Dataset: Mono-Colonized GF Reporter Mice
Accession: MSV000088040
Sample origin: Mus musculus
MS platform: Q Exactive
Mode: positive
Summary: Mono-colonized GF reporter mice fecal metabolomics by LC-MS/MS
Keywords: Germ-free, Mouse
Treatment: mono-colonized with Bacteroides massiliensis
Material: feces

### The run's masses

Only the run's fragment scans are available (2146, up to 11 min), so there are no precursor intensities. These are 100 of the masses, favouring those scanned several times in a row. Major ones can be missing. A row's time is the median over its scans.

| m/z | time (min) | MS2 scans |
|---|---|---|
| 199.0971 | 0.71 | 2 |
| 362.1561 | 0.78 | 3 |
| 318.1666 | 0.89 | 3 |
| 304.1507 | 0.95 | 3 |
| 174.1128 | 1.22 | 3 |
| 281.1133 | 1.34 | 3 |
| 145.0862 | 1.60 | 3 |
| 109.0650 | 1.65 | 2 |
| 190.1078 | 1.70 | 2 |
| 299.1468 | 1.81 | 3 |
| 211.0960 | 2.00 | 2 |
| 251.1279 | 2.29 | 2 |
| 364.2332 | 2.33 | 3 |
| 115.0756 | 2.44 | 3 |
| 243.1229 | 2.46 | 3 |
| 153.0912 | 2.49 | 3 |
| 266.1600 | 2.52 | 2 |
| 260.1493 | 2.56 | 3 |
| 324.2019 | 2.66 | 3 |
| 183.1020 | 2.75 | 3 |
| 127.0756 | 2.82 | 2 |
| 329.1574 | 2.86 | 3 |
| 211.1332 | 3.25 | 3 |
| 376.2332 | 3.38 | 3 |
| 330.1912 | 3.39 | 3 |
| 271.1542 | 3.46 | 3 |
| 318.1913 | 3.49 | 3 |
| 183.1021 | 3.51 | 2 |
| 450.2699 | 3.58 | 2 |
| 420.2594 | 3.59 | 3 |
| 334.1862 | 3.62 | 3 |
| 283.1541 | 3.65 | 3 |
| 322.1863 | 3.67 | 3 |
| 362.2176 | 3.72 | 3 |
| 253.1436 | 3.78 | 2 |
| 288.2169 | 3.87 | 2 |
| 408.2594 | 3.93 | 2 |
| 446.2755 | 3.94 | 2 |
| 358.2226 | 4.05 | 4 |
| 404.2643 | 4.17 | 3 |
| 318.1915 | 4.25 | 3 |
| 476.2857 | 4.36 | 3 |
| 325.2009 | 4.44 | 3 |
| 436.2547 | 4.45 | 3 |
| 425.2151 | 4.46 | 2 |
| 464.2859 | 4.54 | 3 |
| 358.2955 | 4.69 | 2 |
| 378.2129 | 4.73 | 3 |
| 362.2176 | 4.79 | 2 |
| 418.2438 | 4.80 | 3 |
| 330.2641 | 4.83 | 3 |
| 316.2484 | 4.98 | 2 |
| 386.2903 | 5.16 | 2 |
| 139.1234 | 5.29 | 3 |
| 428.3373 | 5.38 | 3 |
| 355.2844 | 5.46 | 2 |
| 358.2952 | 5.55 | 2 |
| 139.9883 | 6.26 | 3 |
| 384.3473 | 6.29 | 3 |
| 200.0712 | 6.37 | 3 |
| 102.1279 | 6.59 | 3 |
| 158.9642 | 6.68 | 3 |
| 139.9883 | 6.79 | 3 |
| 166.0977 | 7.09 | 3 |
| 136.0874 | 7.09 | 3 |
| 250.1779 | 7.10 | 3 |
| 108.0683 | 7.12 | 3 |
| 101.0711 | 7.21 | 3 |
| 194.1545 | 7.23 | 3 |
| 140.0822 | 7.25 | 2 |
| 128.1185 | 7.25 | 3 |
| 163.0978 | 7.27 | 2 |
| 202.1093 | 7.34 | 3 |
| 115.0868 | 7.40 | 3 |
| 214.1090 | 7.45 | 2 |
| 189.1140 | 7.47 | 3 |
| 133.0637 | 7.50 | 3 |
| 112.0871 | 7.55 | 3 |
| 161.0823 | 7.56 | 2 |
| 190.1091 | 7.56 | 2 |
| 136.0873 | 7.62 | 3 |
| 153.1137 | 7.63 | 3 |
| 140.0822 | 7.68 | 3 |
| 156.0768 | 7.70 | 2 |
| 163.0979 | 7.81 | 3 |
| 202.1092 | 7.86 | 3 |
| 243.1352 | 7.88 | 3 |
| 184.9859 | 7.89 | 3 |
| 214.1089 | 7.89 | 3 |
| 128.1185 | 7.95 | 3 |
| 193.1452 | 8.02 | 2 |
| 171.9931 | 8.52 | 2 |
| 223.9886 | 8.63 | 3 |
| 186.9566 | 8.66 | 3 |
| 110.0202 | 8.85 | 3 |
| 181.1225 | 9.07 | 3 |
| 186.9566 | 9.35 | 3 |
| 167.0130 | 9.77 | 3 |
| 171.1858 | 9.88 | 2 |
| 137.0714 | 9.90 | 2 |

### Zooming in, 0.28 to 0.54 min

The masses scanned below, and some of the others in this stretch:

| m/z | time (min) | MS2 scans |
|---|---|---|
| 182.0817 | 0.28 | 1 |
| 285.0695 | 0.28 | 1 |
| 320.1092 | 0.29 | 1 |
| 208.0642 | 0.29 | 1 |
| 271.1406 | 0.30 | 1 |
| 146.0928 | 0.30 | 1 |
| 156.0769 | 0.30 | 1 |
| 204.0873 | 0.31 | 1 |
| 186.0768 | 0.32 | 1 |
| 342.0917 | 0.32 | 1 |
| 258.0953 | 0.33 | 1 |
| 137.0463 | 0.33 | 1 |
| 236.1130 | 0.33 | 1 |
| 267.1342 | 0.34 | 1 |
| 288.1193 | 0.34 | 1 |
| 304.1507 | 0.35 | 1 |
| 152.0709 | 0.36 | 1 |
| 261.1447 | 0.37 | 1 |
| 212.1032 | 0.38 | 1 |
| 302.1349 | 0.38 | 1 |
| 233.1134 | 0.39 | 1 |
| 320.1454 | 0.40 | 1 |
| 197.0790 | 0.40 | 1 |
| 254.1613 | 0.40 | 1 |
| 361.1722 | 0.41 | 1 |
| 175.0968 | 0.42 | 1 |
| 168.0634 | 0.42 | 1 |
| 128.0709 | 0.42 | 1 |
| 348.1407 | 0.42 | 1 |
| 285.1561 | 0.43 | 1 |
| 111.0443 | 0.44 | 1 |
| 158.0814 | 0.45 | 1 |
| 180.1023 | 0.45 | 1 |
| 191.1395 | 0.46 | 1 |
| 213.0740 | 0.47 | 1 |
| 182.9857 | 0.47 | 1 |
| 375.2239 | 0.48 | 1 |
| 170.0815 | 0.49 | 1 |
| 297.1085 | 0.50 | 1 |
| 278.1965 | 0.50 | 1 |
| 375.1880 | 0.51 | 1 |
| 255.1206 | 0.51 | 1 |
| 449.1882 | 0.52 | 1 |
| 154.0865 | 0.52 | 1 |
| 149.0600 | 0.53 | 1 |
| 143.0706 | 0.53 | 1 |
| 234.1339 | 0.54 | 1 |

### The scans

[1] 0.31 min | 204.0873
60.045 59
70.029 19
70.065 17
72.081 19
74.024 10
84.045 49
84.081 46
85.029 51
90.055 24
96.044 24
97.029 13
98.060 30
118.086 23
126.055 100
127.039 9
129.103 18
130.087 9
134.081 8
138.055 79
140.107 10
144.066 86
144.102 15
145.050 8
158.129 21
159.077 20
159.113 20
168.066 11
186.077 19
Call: Ion formula C8H14NO5+; adduct and structure open. Possibly formed in the source. (p = 1.00).
Peaks:
- 60.045 C2H6NO+
- 70.029 C3H4NO+
- 70.065 C4H8N+
- 72.081 C4H10N+
- 74.024 C2H4NO2+
- 84.045 C4H6NO+
- 84.081 C5H10N+
- 85.029 C4H5O2+
- 90.055 C3H8NO2+
- 96.044 C5H6NO+
- 97.029 C5H5O2+
- 98.060 C5H8NO+
- 118.086 C5H12NO2+
- 126.055 C6H8NO2+
- 127.039 C6H7O3+
- 130.087 C6H12NO2+
- 134.081 C5H12NO3+
- 138.055 C7H8NO2+
- 144.066 C6H10NO3+
- 145.050 C6H9O4+
- 168.066 C8H10NO3+
- 186.077 C8H12NO4+

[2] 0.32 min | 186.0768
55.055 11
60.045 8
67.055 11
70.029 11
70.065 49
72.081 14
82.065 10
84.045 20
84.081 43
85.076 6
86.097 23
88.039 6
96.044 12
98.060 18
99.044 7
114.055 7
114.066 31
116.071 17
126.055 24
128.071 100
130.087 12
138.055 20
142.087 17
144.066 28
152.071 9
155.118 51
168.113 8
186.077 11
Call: Ion formula C8H12NO4+; adduct and structure open. Possibly formed in the source. (p = 1.00).
Peaks:
- 55.055 C4H7+
- 60.045 C2H6NO+
- 67.055 C5H7+
- 70.029 C3H4NO+
- 70.065 C4H8N+
- 72.081 C4H10N+
- 82.065 C5H8N+
- 84.045 C4H6NO+
- 84.081 C5H10N+
- 86.097 C5H12N+
- 88.039 C3H6NO2+
- 96.044 C5H6NO+
- 98.060 C5H8NO+
- 99.044 C5H7O2+
- 114.055 C5H8NO2+
- 116.071 C5H10NO2+
- 126.055 C6H8NO2+
- 128.071 C6H10NO2+
- 130.087 C6H12NO2+
- 138.055 C7H8NO2+
- 142.087 C7H12NO2+
- 144.066 C6H10NO3+
- 186.077 precursor

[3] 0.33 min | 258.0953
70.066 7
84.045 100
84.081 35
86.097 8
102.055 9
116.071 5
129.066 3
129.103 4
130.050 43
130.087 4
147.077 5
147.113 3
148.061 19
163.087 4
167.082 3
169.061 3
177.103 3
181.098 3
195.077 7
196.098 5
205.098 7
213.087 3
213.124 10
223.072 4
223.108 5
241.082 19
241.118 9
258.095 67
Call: Ion formula C9H17NNaO6+; adduct and structure open. Another ion of the same compound would help confirm this. (p = 0.97).
Peaks:
- 70.066 C4H8N+
- 84.045 C4H6NO+
- 84.081 C5H10N+
- 86.097 C5H12N+
- 102.055 C4H8NO2+
- 116.071 C5H10NO2+
- 130.050 C5H8NO3+
- 148.061 C5H10NO4+
- 258.095 precursor

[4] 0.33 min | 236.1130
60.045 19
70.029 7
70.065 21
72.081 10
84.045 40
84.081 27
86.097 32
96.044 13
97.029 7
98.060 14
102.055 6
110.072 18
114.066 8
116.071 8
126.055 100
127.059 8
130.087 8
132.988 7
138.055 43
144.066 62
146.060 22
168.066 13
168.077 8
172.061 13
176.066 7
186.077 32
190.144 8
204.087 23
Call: Likely Methyl 2-acetamido-2-deoxy-glucopyranoside, COC1OC(CO)C(O)C(O)C1NC(C)=O or a close isomer (C9H17NO6, [M+H]+). (p = 0.80). Likely class: Organooxygen compounds.
Candidates for C9H17NO6 [M+H]+, with the chance of each:
- Methyl 2-acetamido-2-deoxy-glucopyranoside, COC1OC(CO)C(O)C(O)C1NC(C)=O (28%)
- COC1OC(CO)C(O)C(NC(C)=O)C1O (4%)
- COC1OC(C(O)CO)C(O)C1NC(C)=O (3%)
- not listed (65%)
Peaks:
- 60.045 C2H6NO+
- 70.029 C3H4NO+
- 70.065 C4H8N+
- 72.081 C4H10N+
- 84.045 C4H6NO+
- 84.081 C5H10N+
- 86.097 C5H12N+
- 96.044 C5H6NO+
- 97.029 C5H5O2+
- 98.060 C5H8NO+
- 102.055 C4H8NO2+
- 116.071 C5H10NO2+
- 126.055 C6H8NO2+
- 130.087 C6H12NO2+
- 138.055 C7H8NO2+
- 144.066 C6H10NO3+
- 146.060 C9H8NO+
- 168.066 C8H10NO3+
- 172.061 C7H10NO4+
- 186.077 C8H12NO4+
- 204.087 C8H14NO5+

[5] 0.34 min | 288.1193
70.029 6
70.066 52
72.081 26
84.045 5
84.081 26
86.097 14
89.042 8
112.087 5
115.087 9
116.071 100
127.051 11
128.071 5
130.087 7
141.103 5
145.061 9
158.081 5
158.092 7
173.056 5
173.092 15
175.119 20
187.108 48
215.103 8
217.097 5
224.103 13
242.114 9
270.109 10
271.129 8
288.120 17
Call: Ion C11H18N3O6+, likely [M+H]+ of C11H17N3O6; structure open. (p = 0.99).
Candidates for C11H17N3O6 [M+H]+, with the chance of each:
- Asp-Gly-Pro, NC(CC(=O)O)C(=O)NCC(=O)N1CCCC1C(=O)O (21%)
- not listed (79%)
Peaks:
- 70.029 C3H4NO+
- 70.066 C4H8N+
- 72.081 C4H10N+
- 84.045 C4H6NO+
- 84.081 C5H10N+
- 86.097 C5H12N+
- 112.087 C5H10N3+
- 115.087 C5H11N2O+
- 116.071 C5H10NO2+
- 127.051 C5H7N2O2+
- 128.071 C6H10NO2+
- 130.087 C6H12NO2+
- 141.103 C7H13N2O+
- 145.061 C5H9N2O3+
- 158.081 C7H12NO3+
- 158.092 C6H12N3O2+
- 173.056 C6H9N2O4+
- 173.092 C7H13N2O3+
- 187.108 C8H15N2O3+
- 215.103 C9H15N2O4+
- 224.103 C10H14N3O3+
- 242.114 C10H16N3O4+
- 270.109 C11H16N3O5+
- 288.120 precursor

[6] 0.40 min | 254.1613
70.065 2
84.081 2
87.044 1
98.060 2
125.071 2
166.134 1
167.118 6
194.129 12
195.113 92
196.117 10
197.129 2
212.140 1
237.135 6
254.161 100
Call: [M+H]+ of C11H19N5O2; a weak lead is Verpacamide A, NC(N)=NCCCC1NC(=O)C2CCCN2C1=O or something close to it. (p = 0.60). Likely class: Carboxylic acids and derivatives.
Peaks:
- 167.118 C9H15N2O+
- 194.129 C10H16N3O+
- 195.113 C10H15N2O2+
- 237.135 C11H17N4O2+
- 254.161 precursor

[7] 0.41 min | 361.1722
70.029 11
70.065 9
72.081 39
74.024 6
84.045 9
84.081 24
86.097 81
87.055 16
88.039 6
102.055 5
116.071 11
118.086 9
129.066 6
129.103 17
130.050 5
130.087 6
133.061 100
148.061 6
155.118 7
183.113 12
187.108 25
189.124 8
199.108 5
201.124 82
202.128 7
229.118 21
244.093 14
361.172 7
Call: Ion C14H25N4O7+, likely [M+H]+ of C14H24N4O7; structure open. (p = 0.89).
Peaks:
- 70.029 C3H4NO+
- 70.065 C4H8N+
- 72.081 C4H10N+
- 74.024 C2H4NO2+
- 84.045 C4H6NO+
- 84.081 C5H10N+
- 86.097 C5H12N+
- 87.055 C3H7N2O+
- 88.039 C3H6NO2+
- 102.055 C4H8NO2+
- 116.071 C5H10NO2+
- 118.086 C5H12NO2+
- 129.066 C5H9N2O2+
- 129.103 C6H13N2O+
- 130.050 C5H8NO3+
- 130.087 C6H12NO2+
- 133.061 C4H9N2O3+
- 148.061 C5H10NO4+
- 155.118 C8H15N2O+
- 183.113 C9H15N2O2+
- 187.108 C8H15N2O3+
- 189.124 C8H17N2O3+
- 199.108 C9H15N2O3+
- 201.124 C9H17N2O3+
- 229.118 C10H17N2O4+
- 244.093 C9H14N3O5+
- 361.172 precursor

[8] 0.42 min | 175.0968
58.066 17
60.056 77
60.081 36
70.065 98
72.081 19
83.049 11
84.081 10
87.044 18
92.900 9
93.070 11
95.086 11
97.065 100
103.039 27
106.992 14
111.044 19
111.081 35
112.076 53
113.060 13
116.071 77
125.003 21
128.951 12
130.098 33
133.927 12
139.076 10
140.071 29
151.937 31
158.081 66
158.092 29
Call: Precursor loses 2 H2O to 139.076, CH2O2 + H2O to 111.081. By mass alone: 158.092 C6H12N3O2+, 116.071 C5H10NO2+, 113.060 C6H9O2+, 112.076 C6H10NO+, 111.081 C7H11O+, 103.039 C4H7O3+, 97.065 C6H9O+, 95.086 C7H11+, 87.044 C4H7O2+, 84.081 C5H10N+, 83.049 C5H7O+, 72.081 C4H10N+, 70.065 C4H8N+, 58.066 C3H8N+. Possible markers: 70.065 (proline immonium).

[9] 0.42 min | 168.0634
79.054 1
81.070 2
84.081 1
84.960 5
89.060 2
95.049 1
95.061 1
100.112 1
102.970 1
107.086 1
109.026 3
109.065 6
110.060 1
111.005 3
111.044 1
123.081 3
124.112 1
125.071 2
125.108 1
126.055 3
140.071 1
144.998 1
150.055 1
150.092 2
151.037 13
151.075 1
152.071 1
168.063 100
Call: Ion C6H11NNaO3+, likely [M+Na]+ of C6H11NO3; structure open. Another ion of the same compound would help confirm this. (p = 0.91).
Peaks:
- 79.054 C6H7+
- 81.070 C6H9+
- 84.081 C5H10N+
- 89.060 C4H9O2+
- 95.049 C6H7O+
- 109.026 C4H6NaO2+
- 110.060 C6H8NO+
- 111.005 C3H4NaO3+
- 111.044 C6H7O2+
- 126.055 C6H8NO2+
- 151.037 C6H8NaO3+
- 168.063 precursor

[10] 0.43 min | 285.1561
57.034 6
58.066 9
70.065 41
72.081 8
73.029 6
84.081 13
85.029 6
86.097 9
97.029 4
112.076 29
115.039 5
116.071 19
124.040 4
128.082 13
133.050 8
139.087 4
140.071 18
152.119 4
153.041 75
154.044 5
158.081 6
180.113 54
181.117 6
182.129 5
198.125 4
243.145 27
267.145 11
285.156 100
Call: Ion C12H21N4O4+, likely [M+H]+ of C12H20N4O4; structure open. (p = 0.82). Likely class: Carboxylic acids and derivatives.
Peaks:
- 57.034 C3H5O+
- 58.066 C3H8N+
- 70.065 C4H8N+
- 72.081 C4H10N+
- 73.029 C3H5O2+
- 84.081 C5H10N+
- 85.029 C4H5O2+
- 86.097 C5H12N+
- 97.029 C5H5O2+
- 112.076 C6H10NO+
- 115.039 C5H7O3+
- 116.071 C5H10NO2+
- 124.040 C6H6NO2+
- 128.082 C5H10N3O+
- 133.050 C5H9O4+
- 139.087 C7H11N2O+
- 140.071 C7H10NO2+
- 152.119 C8H14N3+
- 153.041 C5H5N4O2+
- 158.081 C7H12NO3+
- 180.113 C9H14N3O+
- 182.129 C9H16N3O+
- 198.125 C9H16N3O2+
- 243.145 C10H19N4O3+
- 267.145 C12H19N4O3+
- 285.156 precursor

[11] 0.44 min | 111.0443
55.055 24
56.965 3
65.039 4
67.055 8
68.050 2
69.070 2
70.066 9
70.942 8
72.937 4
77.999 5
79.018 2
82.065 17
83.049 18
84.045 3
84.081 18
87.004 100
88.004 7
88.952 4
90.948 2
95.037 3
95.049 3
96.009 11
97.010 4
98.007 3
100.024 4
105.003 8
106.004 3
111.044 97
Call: Precursor loses CO to 83.049. By mass alone: 83.049 C5H7O+, 67.055 C5H7+, 55.055 C4H7+.

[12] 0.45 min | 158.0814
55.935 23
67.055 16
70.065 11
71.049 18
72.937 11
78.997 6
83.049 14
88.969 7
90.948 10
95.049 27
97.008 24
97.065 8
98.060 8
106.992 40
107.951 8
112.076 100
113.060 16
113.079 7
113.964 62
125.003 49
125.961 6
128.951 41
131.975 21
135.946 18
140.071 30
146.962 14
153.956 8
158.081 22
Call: Ion C7H12NO3+, likely [M+H]+ of C7H11NO3; structure open. Much of the strong signal is not assigned to this ion.

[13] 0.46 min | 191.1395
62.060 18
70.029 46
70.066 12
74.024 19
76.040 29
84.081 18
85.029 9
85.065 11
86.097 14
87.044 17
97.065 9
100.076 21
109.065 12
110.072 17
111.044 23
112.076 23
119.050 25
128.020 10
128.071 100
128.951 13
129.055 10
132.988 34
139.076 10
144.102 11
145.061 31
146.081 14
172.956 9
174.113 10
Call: Ion C8H19N2O3+, likely [M+NH4]+ of C8H15NO3; structure open. (p = 0.74).
Peaks:
- 62.060 C2H8NO+
- 70.029 C3H4NO+
- 70.066 C4H8N+
- 74.024 C2H4NO2+
- 76.040 C2H6NO2+
- 84.081 C5H10N+
- 85.029 C4H5O2+
- 85.065 C5H9O+
- 86.097 C5H12N+
- 87.044 C4H7O2+
- 97.065 C6H9O+
- 100.076 C5H10NO+
- 109.065 C7H9O+
- 112.076 C6H10NO+
- 128.071 C6H10NO2+
- 144.102 C7H14NO2+
- 146.081 C6H12NO3+
- 174.113 C8H16NO3+

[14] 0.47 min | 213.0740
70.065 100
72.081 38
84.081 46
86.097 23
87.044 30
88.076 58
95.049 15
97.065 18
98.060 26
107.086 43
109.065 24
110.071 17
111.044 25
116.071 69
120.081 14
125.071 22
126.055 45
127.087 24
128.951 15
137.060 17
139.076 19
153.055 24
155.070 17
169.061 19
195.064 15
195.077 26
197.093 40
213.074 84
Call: Best ion formula, uncertain: C6H14KN4O2+. The call may need more than this one scan. (p = 0.64).
Candidates for C6H14N4O2 [M+K]+, with the chance of each:
- Arginine, NC(N)=NCCCC(N)C(=O)O (31%)
- not listed (69%)
Peaks:
- 70.065 C4H8N+
- 72.081 C4H10N+
- 84.081 C5H10N+
- 86.097 C5H12N+
- 87.044 C4H7O2+
- 88.076 C4H10NO+
- 98.060 C5H8NO+
- 110.071 C5H8N3+
- 116.071 C5H10NO2+
- 125.071 C6H9N2O+
- 127.087 C6H11N2O+
- 153.055 C4H10KN4+
- 155.070 C4H12KN4+
- 195.064 C6H12KN4O+
- 213.074 precursor

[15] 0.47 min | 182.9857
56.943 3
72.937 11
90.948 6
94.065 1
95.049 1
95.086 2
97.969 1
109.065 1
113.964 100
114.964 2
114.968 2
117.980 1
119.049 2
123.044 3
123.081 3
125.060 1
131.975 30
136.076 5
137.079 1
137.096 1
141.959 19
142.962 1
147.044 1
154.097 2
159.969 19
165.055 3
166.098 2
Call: Likely inorganic or metal-containing ion. (p = 0.80)

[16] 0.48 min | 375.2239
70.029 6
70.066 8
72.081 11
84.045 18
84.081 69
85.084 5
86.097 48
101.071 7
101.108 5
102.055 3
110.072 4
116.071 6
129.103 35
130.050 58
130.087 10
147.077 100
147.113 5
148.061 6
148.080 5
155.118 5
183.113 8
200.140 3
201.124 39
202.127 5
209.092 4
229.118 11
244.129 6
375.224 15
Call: [M+H]+ of C16H30N4O6; a weak lead is aspartylisoleucyllysine, CCC(C)C(NC(=O)C(N)CC(=O)O)C(=O)NC(CCCCN)C(=O)O or something close to it. (p = 0.51).
Peaks:
- 70.029 C3H4NO+
- 70.066 C4H8N+
- 72.081 C4H10N+
- 84.045 C4H6NO+
- 84.081 C5H10N+
- 86.097 C5H12N+
- 101.071 C4H9N2O+
- 101.108 C5H13N2+
- 116.071 C5H10NO2+
- 129.103 C6H13N2O+
- 130.050 C5H8NO3+
- 130.087 C6H12NO2+
- 147.077 C5H11N2O3+
- 147.113 C6H15N2O2+
- 148.061 C5H10NO4+
- 155.118 C8H15N2O+
- 183.113 C9H15N2O2+
- 201.124 C9H17N2O3+
- 229.118 C10H17N2O4+
- 244.129 C10H18N3O4+
- 375.224 precursor

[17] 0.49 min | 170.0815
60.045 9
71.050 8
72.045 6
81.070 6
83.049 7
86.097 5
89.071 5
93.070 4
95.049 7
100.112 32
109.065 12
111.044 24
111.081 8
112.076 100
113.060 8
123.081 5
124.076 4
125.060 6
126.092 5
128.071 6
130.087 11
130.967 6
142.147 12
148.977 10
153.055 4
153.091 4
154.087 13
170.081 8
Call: Ion formula C8H12NO3+; adduct and structure open. (p = 0.99).
Peaks:
- 60.045 C2H6NO+
- 71.050 C4H7O+
- 72.045 C3H6NO+
- 81.070 C6H9+
- 83.049 C5H7O+
- 86.097 C5H12N+
- 95.049 C6H7O+
- 109.065 C7H9O+
- 111.044 C6H7O2+
- 111.081 C7H11O+
- 112.076 C6H10NO+
- 113.060 C6H9O2+
- 125.060 C7H9O2+
- 126.092 C7H12NO+
- 128.071 C6H10NO2+
- 170.081 precursor

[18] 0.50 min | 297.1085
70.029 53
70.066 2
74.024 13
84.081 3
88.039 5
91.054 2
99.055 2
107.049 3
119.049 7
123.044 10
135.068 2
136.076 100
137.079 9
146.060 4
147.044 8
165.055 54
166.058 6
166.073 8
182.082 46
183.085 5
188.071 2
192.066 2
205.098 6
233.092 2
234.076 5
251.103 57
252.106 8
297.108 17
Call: Tentatively NC(CC(=O)NC(Cc1ccc(O)cc1)C(=O)O)C(=O)O (C13H16N2O6, [M+H]+). (p = 0.62).
Candidates for C13H16N2O6 [M+H]+, with the chance of each:
- NC(CC(=O)NC(Cc1ccc(O)cc1)C(=O)O)C(=O)O (62%)
- Aspartyltyrosine, NC(CC(=O)O)C(=O)NC(Cc1ccc(O)cc1)C(=O)O (9%)
- not listed (29%)
Peaks:
- 70.029 C3H4NO+
- 74.024 C2H4NO2+
- 88.039 C3H6NO2+
- 119.049 C8H7O+
- 123.044 C7H7O2+
- 136.076 C8H10NO+
- 146.060 C9H8NO+
- 147.044 C9H7O2+
- 165.055 C9H9O3+
- 182.082 C9H12NO3+
- 205.098 C11H13N2O2+
- 234.076 C12H12NO4+
- 251.103 C12H15N2O4+
- 297.108 precursor

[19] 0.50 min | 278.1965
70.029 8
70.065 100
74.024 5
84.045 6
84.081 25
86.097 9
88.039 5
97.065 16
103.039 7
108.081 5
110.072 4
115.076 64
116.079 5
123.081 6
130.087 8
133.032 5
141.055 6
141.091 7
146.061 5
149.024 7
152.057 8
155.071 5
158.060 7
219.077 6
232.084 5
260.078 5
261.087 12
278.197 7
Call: Best ion formula, uncertain: C13H28NO5+. The call may need more than this one scan. (p = 0.61).
Peaks:
- 97.065 C6H9O+
- 103.039 C4H7O3+
- 115.076 C6H11O2+
- 141.055 C7H9O3+
- 141.091 C8H13O2+
- 278.197 precursor

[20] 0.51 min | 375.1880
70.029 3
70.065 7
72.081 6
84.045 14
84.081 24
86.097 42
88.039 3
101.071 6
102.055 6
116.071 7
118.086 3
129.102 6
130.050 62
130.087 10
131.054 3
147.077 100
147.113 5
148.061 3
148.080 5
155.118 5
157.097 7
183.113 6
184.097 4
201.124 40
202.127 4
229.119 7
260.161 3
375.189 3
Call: [M+H]+ of C15H26N4O7; a weak lead is Leu-Asp-Gln, CC(C)CC(N)C(=O)NC(CC(=O)O)C(=O)NC(CCC(N)=O)C(=O)O or something close to it. (p = 0.51).
Peaks:
- 70.065 C4H8N+
- 72.081 C4H10N+
- 84.045 C4H6NO+
- 84.081 C5H10N+
- 86.097 C5H12N+
- 101.071 C4H9N2O+
- 102.055 C4H8NO2+
- 116.071 C5H10NO2+
- 129.102 C6H13N2O+
- 130.050 C5H8NO3+
- 130.087 C6H12NO2+
- 147.077 C5H11N2O3+
- 147.113 C6H15N2O2+
- 155.118 C8H15N2O+
- 157.097 C7H13N2O2+
- 183.113 C9H15N2O2+
- 201.124 C9H17N2O3+
- 229.119 C10H17N2O4+
- 375.189 precursor

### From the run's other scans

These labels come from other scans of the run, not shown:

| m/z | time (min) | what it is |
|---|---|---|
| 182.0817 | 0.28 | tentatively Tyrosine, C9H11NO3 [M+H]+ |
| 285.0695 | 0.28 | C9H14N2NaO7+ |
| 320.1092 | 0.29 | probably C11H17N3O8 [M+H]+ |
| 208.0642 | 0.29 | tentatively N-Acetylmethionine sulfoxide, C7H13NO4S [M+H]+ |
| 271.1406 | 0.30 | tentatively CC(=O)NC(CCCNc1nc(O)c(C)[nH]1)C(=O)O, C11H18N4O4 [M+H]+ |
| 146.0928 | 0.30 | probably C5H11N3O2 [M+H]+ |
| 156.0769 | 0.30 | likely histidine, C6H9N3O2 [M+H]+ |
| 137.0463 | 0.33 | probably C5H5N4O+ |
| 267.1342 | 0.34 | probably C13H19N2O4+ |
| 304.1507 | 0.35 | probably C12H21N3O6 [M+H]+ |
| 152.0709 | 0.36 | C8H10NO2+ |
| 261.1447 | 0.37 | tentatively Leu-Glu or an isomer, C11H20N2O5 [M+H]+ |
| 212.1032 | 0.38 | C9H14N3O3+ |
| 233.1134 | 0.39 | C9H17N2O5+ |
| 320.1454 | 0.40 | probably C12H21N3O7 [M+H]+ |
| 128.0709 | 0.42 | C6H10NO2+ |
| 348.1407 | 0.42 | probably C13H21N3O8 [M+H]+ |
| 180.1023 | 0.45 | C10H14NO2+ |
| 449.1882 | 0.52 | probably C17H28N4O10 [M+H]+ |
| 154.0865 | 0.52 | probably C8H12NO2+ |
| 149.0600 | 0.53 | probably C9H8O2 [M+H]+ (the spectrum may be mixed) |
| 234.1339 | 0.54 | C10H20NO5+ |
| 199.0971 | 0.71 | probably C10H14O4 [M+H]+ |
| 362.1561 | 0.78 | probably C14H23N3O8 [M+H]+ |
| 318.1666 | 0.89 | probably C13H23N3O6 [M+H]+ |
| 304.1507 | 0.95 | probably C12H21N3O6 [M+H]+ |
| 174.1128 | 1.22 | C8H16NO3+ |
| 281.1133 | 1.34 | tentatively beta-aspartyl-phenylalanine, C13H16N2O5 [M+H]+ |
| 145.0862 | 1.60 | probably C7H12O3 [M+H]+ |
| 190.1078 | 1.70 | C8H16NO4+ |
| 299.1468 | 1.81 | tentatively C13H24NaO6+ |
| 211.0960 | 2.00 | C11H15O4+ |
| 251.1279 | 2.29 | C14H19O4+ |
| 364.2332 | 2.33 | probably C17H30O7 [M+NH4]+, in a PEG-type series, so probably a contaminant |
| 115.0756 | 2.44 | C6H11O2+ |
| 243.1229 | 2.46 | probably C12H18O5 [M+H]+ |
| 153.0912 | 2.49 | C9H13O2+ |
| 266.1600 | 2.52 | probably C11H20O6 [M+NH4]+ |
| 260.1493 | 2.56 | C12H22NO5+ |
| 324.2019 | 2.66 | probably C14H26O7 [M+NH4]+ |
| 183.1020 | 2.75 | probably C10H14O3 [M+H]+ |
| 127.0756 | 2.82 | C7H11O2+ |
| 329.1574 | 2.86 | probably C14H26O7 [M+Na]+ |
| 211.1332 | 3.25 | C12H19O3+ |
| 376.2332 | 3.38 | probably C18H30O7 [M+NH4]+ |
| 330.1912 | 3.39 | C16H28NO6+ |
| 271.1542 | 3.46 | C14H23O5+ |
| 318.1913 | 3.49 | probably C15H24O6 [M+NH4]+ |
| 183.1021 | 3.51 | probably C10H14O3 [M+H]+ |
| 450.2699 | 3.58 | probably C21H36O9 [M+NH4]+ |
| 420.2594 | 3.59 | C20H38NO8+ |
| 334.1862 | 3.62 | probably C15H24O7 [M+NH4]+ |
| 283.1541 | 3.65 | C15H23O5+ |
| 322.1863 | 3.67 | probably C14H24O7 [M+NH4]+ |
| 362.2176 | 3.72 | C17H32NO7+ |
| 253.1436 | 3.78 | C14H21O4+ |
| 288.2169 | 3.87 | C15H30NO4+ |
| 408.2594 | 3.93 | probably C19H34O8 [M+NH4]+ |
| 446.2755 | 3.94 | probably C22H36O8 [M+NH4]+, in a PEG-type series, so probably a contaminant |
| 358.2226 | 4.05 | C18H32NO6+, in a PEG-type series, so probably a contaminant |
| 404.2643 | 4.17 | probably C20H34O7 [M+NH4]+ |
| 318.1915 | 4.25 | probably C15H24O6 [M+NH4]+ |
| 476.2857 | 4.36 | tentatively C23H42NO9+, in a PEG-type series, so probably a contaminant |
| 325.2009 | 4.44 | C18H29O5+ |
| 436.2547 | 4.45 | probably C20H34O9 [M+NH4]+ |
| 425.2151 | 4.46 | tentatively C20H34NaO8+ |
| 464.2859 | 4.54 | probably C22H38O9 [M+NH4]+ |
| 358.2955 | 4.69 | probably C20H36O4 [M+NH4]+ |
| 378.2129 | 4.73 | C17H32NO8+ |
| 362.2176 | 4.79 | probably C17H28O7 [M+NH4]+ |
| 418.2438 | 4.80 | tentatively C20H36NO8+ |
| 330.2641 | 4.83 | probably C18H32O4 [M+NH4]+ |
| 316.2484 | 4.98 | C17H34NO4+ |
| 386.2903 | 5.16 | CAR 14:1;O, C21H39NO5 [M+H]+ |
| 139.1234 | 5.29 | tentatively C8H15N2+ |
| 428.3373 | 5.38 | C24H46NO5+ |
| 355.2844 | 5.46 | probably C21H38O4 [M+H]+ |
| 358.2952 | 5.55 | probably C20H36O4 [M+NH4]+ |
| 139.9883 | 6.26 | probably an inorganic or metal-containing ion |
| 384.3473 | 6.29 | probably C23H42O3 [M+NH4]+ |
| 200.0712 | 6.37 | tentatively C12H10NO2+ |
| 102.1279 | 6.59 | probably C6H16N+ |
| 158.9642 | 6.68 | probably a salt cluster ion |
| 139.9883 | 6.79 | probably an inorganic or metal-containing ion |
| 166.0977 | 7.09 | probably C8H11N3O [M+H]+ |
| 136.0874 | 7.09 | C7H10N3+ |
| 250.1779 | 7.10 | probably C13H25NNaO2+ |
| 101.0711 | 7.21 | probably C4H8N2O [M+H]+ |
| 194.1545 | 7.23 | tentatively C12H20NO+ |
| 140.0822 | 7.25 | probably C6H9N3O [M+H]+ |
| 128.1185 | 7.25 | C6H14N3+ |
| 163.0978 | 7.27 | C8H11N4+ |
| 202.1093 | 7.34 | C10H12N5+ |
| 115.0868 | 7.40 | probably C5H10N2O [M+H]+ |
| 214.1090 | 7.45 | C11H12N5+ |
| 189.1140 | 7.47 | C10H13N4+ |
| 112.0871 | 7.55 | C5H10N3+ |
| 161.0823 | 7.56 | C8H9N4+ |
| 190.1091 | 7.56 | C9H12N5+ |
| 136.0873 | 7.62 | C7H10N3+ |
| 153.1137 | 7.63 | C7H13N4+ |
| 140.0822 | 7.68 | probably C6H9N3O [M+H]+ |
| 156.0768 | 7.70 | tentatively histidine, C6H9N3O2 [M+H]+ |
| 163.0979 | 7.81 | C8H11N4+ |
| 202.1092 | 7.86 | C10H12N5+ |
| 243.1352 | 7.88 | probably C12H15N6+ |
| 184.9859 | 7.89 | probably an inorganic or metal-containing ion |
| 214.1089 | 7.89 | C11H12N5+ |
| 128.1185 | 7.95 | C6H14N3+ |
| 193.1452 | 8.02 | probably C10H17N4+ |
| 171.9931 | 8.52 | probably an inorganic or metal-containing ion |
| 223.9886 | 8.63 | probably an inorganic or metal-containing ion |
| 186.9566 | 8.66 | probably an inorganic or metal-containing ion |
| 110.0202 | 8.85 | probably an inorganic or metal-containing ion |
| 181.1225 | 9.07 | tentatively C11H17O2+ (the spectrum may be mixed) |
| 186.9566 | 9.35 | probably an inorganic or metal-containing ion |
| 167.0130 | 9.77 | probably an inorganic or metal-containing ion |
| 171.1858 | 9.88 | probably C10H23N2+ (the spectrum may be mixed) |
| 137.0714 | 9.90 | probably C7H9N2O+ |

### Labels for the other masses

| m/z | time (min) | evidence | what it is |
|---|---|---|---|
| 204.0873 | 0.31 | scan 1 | C8H14NO5+ |
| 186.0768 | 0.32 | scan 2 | C8H12NO4+ |
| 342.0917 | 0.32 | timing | probably [M+Na]+ of the molecule that gives 320.1092 (C11H17N3O8) |
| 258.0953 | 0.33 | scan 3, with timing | probably [M+Na]+ of the molecule that gives 236.1130 (likely Methyl 2-acetamido-2-deoxy-glucopyranoside or an isomer) |
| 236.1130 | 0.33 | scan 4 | likely Methyl 2-acetamido-2-deoxy-glucopyranoside or an isomer, C9H17NO6 [M+H]+ |
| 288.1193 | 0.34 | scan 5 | probably C11H17N3O6 [M+H]+ |
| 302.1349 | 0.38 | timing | probably [M+H-H2O]+ of the molecule that gives 320.1454 (C12H21N3O7) |
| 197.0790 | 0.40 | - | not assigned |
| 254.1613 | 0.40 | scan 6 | tentatively Verpacamide A or an isomer, C11H19N5O2 [M+H]+ |
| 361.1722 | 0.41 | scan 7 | probably C14H24N4O7 [M+H]+ |
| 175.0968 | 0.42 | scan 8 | not assigned |
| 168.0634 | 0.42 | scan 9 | probably C6H11NO3 [M+Na]+ |
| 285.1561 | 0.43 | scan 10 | probably C12H20N4O4 [M+H]+ |
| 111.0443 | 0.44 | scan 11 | not assigned |
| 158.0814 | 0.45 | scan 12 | probably C7H11NO3 [M+H]+ (the spectrum may be mixed) |
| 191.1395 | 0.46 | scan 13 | probably C8H15NO3 [M+NH4]+ |
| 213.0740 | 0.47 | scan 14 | tentatively C6H14KN4O2+ |
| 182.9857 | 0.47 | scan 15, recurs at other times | probably an inorganic or metal-containing ion (perhaps background, or a peak's tail) |
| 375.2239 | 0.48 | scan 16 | tentatively aspartylisoleucyllysine or an isomer, C16H30N4O6 [M+H]+ |
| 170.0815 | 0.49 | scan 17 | C8H12NO3+ |
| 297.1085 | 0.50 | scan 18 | tentatively NC(CC(=O)NC(Cc1ccc(O)cc1)C(=O)O)C(=O)O, C13H16N2O6 [M+H]+ |
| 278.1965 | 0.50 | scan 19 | tentatively C13H28NO5+ |
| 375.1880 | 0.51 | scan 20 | tentatively Leu-Asp-Gln or an isomer, C15H26N4O7 [M+H]+ |
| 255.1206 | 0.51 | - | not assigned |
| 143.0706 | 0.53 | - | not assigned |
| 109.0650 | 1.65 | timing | probably [M+H-2H2O]+ of the molecule that gives 145.0862 (C7H12O3) |
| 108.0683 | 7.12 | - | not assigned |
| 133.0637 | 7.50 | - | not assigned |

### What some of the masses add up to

- At 0.29 min, 2 masses probably come from one molecule, C11H17N3O8: 320.1092 [M+H]+ and 342.0917 [M+Na]+.
- At 0.33 min, 2 masses probably come from one molecule, likely Methyl 2-acetamido-2-deoxy-glucopyranoside or an isomer (C9H17NO6): 236.1130 [M+H]+ and 258.0953 [M+Na]+.
- At 0.40 min, 2 masses probably come from one molecule, C12H21N3O7: 320.1454 [M+H]+ and 302.1349 [M+H-H2O]+.
- At 1.60 min, 2 masses probably come from one molecule, C7H12O3: 145.0862 [M+H]+ and 109.0650 [M+H-2H2O]+.